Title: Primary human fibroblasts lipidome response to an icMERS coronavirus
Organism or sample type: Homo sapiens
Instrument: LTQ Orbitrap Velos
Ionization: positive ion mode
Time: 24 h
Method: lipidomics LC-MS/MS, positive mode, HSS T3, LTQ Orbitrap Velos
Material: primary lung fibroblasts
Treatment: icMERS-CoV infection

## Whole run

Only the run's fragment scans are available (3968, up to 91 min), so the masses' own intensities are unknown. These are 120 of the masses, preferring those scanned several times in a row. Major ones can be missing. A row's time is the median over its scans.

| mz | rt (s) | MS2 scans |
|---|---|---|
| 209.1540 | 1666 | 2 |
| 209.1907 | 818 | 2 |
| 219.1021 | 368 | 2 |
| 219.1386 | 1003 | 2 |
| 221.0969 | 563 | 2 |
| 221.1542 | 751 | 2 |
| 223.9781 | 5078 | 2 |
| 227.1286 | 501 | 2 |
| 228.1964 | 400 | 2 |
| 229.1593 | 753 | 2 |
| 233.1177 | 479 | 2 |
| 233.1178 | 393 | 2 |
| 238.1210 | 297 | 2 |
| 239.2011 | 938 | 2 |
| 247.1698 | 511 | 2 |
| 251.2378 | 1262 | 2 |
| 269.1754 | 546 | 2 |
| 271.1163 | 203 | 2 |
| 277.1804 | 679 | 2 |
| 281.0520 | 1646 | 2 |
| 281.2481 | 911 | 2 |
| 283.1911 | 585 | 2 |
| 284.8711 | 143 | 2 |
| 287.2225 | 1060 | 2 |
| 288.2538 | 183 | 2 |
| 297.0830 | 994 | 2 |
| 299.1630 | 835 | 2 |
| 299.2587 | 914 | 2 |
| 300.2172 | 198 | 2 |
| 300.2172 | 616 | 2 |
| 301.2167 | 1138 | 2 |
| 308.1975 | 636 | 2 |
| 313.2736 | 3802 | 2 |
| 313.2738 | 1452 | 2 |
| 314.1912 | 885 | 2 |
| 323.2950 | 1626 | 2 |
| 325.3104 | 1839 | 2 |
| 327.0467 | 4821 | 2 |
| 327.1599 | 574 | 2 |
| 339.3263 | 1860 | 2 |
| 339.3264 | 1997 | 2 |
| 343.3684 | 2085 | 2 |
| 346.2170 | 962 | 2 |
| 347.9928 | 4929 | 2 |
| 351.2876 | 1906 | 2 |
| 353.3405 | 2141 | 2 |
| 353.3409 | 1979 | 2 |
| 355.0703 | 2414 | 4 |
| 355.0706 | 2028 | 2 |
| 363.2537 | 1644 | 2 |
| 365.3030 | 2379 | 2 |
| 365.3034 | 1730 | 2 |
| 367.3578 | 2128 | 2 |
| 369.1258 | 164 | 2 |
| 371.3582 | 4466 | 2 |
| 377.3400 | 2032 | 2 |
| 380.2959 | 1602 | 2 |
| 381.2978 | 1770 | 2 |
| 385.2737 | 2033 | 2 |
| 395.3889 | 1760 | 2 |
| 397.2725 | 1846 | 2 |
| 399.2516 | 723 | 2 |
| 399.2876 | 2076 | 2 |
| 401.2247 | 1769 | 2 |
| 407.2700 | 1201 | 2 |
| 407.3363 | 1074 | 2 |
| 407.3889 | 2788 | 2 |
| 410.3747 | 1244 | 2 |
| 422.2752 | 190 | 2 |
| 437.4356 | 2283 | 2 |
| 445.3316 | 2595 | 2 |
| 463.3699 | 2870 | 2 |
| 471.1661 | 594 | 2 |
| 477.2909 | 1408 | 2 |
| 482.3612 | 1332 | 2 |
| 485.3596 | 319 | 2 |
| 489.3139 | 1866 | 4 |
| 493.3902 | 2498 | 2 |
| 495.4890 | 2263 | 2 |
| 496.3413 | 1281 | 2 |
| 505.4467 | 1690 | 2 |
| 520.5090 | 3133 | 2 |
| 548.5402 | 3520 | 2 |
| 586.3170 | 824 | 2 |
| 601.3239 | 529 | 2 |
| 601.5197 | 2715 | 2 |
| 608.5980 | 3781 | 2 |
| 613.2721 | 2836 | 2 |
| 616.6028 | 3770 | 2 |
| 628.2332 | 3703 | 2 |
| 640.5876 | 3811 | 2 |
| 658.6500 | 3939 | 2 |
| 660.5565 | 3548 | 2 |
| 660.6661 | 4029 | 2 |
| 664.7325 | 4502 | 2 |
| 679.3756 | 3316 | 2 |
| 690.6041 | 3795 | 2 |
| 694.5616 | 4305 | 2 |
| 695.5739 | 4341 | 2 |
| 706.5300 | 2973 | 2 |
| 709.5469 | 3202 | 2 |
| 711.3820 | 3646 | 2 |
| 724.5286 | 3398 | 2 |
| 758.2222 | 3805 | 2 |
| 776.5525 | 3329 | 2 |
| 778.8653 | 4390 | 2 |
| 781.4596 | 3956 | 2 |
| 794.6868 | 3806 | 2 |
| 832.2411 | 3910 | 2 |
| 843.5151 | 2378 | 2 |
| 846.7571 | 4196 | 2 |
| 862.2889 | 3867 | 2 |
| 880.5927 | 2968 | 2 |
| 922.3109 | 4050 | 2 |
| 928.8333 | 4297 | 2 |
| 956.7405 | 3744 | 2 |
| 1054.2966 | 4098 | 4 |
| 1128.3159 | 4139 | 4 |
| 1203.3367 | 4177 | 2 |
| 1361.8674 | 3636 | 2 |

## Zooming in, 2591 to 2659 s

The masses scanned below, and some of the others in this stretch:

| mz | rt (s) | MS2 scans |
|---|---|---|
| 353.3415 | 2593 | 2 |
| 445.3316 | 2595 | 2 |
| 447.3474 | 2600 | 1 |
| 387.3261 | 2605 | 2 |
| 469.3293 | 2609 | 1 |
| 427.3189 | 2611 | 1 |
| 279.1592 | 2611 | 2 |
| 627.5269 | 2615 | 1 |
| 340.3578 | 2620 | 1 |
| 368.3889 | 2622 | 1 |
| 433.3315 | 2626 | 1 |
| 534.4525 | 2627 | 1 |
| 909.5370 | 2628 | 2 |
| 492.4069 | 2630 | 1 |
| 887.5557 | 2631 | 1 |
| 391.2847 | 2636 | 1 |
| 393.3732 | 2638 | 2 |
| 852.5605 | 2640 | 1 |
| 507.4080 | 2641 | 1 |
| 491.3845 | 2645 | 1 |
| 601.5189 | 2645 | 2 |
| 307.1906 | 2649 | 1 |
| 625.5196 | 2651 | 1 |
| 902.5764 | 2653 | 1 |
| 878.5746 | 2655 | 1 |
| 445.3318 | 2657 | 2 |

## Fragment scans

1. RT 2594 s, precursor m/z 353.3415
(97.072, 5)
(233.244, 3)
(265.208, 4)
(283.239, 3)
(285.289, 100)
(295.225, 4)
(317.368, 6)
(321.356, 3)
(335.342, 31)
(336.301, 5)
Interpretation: Composition C23H45O2+; not identified further. A better scan would help confirm this. Some main peaks are unassigned, so the spectrum may be mixed.

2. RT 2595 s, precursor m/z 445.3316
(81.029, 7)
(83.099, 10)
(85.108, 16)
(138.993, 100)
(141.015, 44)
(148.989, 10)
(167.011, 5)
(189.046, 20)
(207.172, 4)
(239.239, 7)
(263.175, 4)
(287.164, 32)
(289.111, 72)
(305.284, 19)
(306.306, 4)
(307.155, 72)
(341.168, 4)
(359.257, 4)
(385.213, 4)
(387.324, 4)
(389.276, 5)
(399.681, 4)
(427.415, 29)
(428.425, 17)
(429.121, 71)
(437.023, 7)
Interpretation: Ion formula probably C28H45O4+. Some main peaks are unassigned, so the spectrum may be mixed.

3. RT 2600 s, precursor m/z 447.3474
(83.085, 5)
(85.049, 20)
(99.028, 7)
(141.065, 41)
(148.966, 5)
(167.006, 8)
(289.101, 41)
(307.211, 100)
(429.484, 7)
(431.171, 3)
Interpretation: Ion formula probably C28H47O4+. A better scan would help confirm this. Some main peaks are unassigned, so the spectrum may be mixed.

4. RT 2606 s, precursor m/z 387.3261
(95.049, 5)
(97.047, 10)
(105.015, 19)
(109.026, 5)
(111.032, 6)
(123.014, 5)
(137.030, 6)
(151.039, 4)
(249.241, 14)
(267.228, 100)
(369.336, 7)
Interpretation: Composition C26H43O2+; not identified further. A better scan would help confirm this. Some main peaks are unassigned, so the spectrum may be mixed.

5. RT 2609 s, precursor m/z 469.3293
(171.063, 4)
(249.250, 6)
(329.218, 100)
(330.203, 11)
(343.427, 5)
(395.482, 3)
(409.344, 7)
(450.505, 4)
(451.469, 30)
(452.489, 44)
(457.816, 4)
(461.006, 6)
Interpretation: Ion formula probably C28H46NaO4+. A better scan would help confirm this.

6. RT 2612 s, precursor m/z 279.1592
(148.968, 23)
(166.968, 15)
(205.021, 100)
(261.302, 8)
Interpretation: Composition C16H23O4+; not identified further. A better scan would help confirm this. Some main peaks are unassigned, so the spectrum may be mixed.

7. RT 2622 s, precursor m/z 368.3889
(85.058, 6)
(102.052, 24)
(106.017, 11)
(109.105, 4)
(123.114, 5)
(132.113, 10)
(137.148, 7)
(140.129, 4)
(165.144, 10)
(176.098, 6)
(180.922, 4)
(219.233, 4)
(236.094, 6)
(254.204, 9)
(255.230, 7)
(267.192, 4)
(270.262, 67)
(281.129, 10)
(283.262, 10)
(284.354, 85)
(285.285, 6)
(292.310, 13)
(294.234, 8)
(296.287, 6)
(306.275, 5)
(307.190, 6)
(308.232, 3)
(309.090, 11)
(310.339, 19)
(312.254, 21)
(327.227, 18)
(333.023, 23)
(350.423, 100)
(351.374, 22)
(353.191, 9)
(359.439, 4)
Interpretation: Ion formula probably C24H50NO+. A better scan would help confirm this.

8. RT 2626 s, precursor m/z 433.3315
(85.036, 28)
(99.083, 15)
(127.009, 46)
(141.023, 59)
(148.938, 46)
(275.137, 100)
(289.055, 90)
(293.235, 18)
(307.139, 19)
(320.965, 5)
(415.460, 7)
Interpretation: Ion formula probably C27H45O4+. A better scan would help confirm this. Some main peaks are unassigned, so the spectrum may be mixed.

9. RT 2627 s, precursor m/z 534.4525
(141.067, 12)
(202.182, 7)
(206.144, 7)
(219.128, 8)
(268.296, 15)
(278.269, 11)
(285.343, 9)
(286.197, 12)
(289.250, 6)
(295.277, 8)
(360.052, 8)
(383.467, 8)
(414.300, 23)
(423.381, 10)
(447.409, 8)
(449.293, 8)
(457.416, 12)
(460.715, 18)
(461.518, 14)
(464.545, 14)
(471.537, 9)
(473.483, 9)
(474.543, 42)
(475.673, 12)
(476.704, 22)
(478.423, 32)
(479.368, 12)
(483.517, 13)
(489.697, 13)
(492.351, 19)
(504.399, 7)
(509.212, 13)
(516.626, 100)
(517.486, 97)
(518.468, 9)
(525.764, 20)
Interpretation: Ion formula probably C33H60NO4+. A better scan would help confirm this. Some main peaks are unassigned, so the spectrum may be mixed.

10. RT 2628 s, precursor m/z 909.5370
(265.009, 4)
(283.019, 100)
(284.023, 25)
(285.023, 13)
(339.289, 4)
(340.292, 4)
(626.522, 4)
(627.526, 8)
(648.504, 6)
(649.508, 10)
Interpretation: Tentatively the lipid PI 38:5 (C47H81O13P, [M+Na]+). What was isolated is the M+2 isotope of that ion. (p = 0.53)

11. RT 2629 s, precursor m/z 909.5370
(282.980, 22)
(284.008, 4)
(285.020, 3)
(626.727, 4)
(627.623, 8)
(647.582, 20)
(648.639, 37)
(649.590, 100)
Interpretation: Likely the lipid PI 38:5 (C47H81O13P, [M+Na]+). What was isolated is the M+2 isotope of that ion. (p = 0.73)

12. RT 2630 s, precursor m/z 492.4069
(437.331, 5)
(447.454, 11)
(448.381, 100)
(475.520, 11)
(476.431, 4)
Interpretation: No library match. Formula candidates: C30H54NO4+ 0.27.

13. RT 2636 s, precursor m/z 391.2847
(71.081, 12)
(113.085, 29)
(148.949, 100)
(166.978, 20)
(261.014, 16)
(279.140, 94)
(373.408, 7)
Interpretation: Ion formula probably C24H39O4+. A better scan would help confirm this. Some main peaks are unassigned, so the spectrum may be mixed.

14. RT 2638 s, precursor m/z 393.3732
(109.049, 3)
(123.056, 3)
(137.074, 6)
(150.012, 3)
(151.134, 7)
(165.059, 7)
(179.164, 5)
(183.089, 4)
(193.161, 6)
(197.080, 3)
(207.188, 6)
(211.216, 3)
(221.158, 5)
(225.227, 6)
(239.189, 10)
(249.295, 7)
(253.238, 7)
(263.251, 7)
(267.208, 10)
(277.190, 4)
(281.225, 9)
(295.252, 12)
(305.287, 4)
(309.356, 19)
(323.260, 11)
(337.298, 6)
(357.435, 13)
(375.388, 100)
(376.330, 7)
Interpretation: Ion formula probably C26H49O2+. A better scan would help confirm this. Some main peaks are unassigned, so the spectrum may be mixed.

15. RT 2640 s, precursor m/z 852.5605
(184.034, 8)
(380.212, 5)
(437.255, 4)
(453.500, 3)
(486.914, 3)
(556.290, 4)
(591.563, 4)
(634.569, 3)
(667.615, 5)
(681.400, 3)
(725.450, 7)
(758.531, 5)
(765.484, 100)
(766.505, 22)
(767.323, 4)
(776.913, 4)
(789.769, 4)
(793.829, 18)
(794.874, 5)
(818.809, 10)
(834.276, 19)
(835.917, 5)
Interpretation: Ion formula probably C43H83NO13P+. Another ion of the same compound would help confirm this.

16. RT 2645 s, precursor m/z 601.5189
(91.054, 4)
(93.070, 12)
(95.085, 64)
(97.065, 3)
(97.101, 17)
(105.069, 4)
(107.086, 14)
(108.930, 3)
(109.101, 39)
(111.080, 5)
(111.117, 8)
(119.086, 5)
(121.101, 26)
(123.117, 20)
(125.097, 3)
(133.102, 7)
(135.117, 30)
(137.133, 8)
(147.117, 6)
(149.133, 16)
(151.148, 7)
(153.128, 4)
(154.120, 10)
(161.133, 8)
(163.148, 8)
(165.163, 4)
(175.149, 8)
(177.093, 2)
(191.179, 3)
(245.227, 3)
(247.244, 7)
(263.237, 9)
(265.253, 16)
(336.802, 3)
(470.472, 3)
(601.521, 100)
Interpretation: C39H69O4+; most likely C39H70O5 as [M+H-H2O]+. No structure assigned. (p = 0.82).
Fragment ions:
  91.054 C7H7+
  93.070 C7H9+
  95.085 C7H11+
  97.065 C6H9O+
  97.101 C7H13+
  105.069 C8H9+
  107.086 C8H11+
  109.101 C8H13+
  111.080 C7H11O+
  111.117 C8H15+
  119.086 C9H11+
  121.101 C9H13+
  123.117 C9H15+
  125.097 C8H13O+
  133.102 C10H13+
  135.117 C10H15+
  137.133 C10H17+
  147.117 C11H15+
  149.133 C11H17+
  151.148 C11H19+
  153.128 C10H17O+
  161.133 C12H17+
  163.148 C12H19+
  165.163 C12H21+
  175.149 C13H19+
  191.179 C14H23+
  245.227 C18H29+
  263.237 C18H31O+
  265.253 C18H33O+
  601.521 C39H69O4+ precursor

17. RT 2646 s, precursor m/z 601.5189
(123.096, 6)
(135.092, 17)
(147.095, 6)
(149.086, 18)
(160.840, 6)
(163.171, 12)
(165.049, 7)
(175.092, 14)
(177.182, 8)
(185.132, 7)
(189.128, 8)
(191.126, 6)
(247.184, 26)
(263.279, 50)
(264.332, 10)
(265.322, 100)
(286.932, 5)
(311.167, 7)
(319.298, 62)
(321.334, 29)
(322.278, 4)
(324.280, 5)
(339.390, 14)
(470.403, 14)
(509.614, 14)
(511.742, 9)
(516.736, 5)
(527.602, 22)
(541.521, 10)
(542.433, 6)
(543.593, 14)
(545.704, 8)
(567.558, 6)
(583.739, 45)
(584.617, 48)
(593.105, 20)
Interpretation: Ion formula probably C39H69O4+. Some main peaks are unassigned, so the spectrum may be mixed.

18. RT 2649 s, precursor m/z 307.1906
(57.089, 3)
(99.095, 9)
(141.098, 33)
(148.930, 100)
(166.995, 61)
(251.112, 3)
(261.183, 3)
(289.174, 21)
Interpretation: Composition C18H27O4+; not identified further. A better scan would help confirm this. Some main peaks are unassigned, so the spectrum may be mixed.

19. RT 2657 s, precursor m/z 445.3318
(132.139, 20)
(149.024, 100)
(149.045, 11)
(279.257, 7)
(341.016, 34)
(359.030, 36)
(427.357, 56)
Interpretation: Ion formula probably C28H45O4+.

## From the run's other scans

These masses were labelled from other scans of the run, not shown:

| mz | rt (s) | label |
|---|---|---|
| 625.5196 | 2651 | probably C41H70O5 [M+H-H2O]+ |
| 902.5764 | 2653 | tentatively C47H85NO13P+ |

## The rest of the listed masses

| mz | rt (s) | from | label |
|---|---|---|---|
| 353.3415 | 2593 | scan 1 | probably C23H45O2+ (the spectrum may be mixed) |
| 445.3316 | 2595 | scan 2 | tentatively C28H45O4+ (the spectrum may be mixed) |
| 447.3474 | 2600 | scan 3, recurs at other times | tentatively C28H47O4+ (the spectrum may be mixed) (perhaps background, or a peak's tail) |
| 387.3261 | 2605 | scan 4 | probably C26H43O2+ (the spectrum may be mixed) |
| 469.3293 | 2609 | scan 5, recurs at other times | tentatively C28H46NaO4+ (perhaps background, or a peak's tail) |
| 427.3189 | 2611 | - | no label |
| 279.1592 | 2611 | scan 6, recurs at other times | probably C16H23O4+ (the spectrum may be mixed) (perhaps background, or a peak's tail) |
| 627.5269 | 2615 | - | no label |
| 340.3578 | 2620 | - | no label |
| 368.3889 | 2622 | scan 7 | tentatively C24H50NO+ |
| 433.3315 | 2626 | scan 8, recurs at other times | tentatively C27H45O4+ (the spectrum may be mixed) (perhaps background, or a peak's tail) |
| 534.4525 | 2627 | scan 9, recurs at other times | tentatively C33H60NO4+ (the spectrum may be mixed) (perhaps background, or a peak's tail) |
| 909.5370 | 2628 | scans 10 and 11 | perhaps an isotope peak of C47H81NaO13P+ |
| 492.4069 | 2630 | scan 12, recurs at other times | no label (perhaps background, or a peak's tail) |
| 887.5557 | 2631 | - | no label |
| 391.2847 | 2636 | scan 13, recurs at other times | tentatively C24H39O4+ (the spectrum may be mixed) (perhaps background, or a peak's tail) |
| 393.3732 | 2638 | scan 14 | tentatively C26H49O2+ (the spectrum may be mixed) |
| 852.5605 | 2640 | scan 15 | tentatively C43H83NO13P+ |
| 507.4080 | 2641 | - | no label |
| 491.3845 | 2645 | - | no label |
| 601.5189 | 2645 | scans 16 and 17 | probably C39H70O5 [M+H-H2O]+ |
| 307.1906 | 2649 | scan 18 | probably C18H27O4+ (the spectrum may be mixed) |
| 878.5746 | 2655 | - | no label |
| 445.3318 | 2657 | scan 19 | tentatively C28H45O4+ |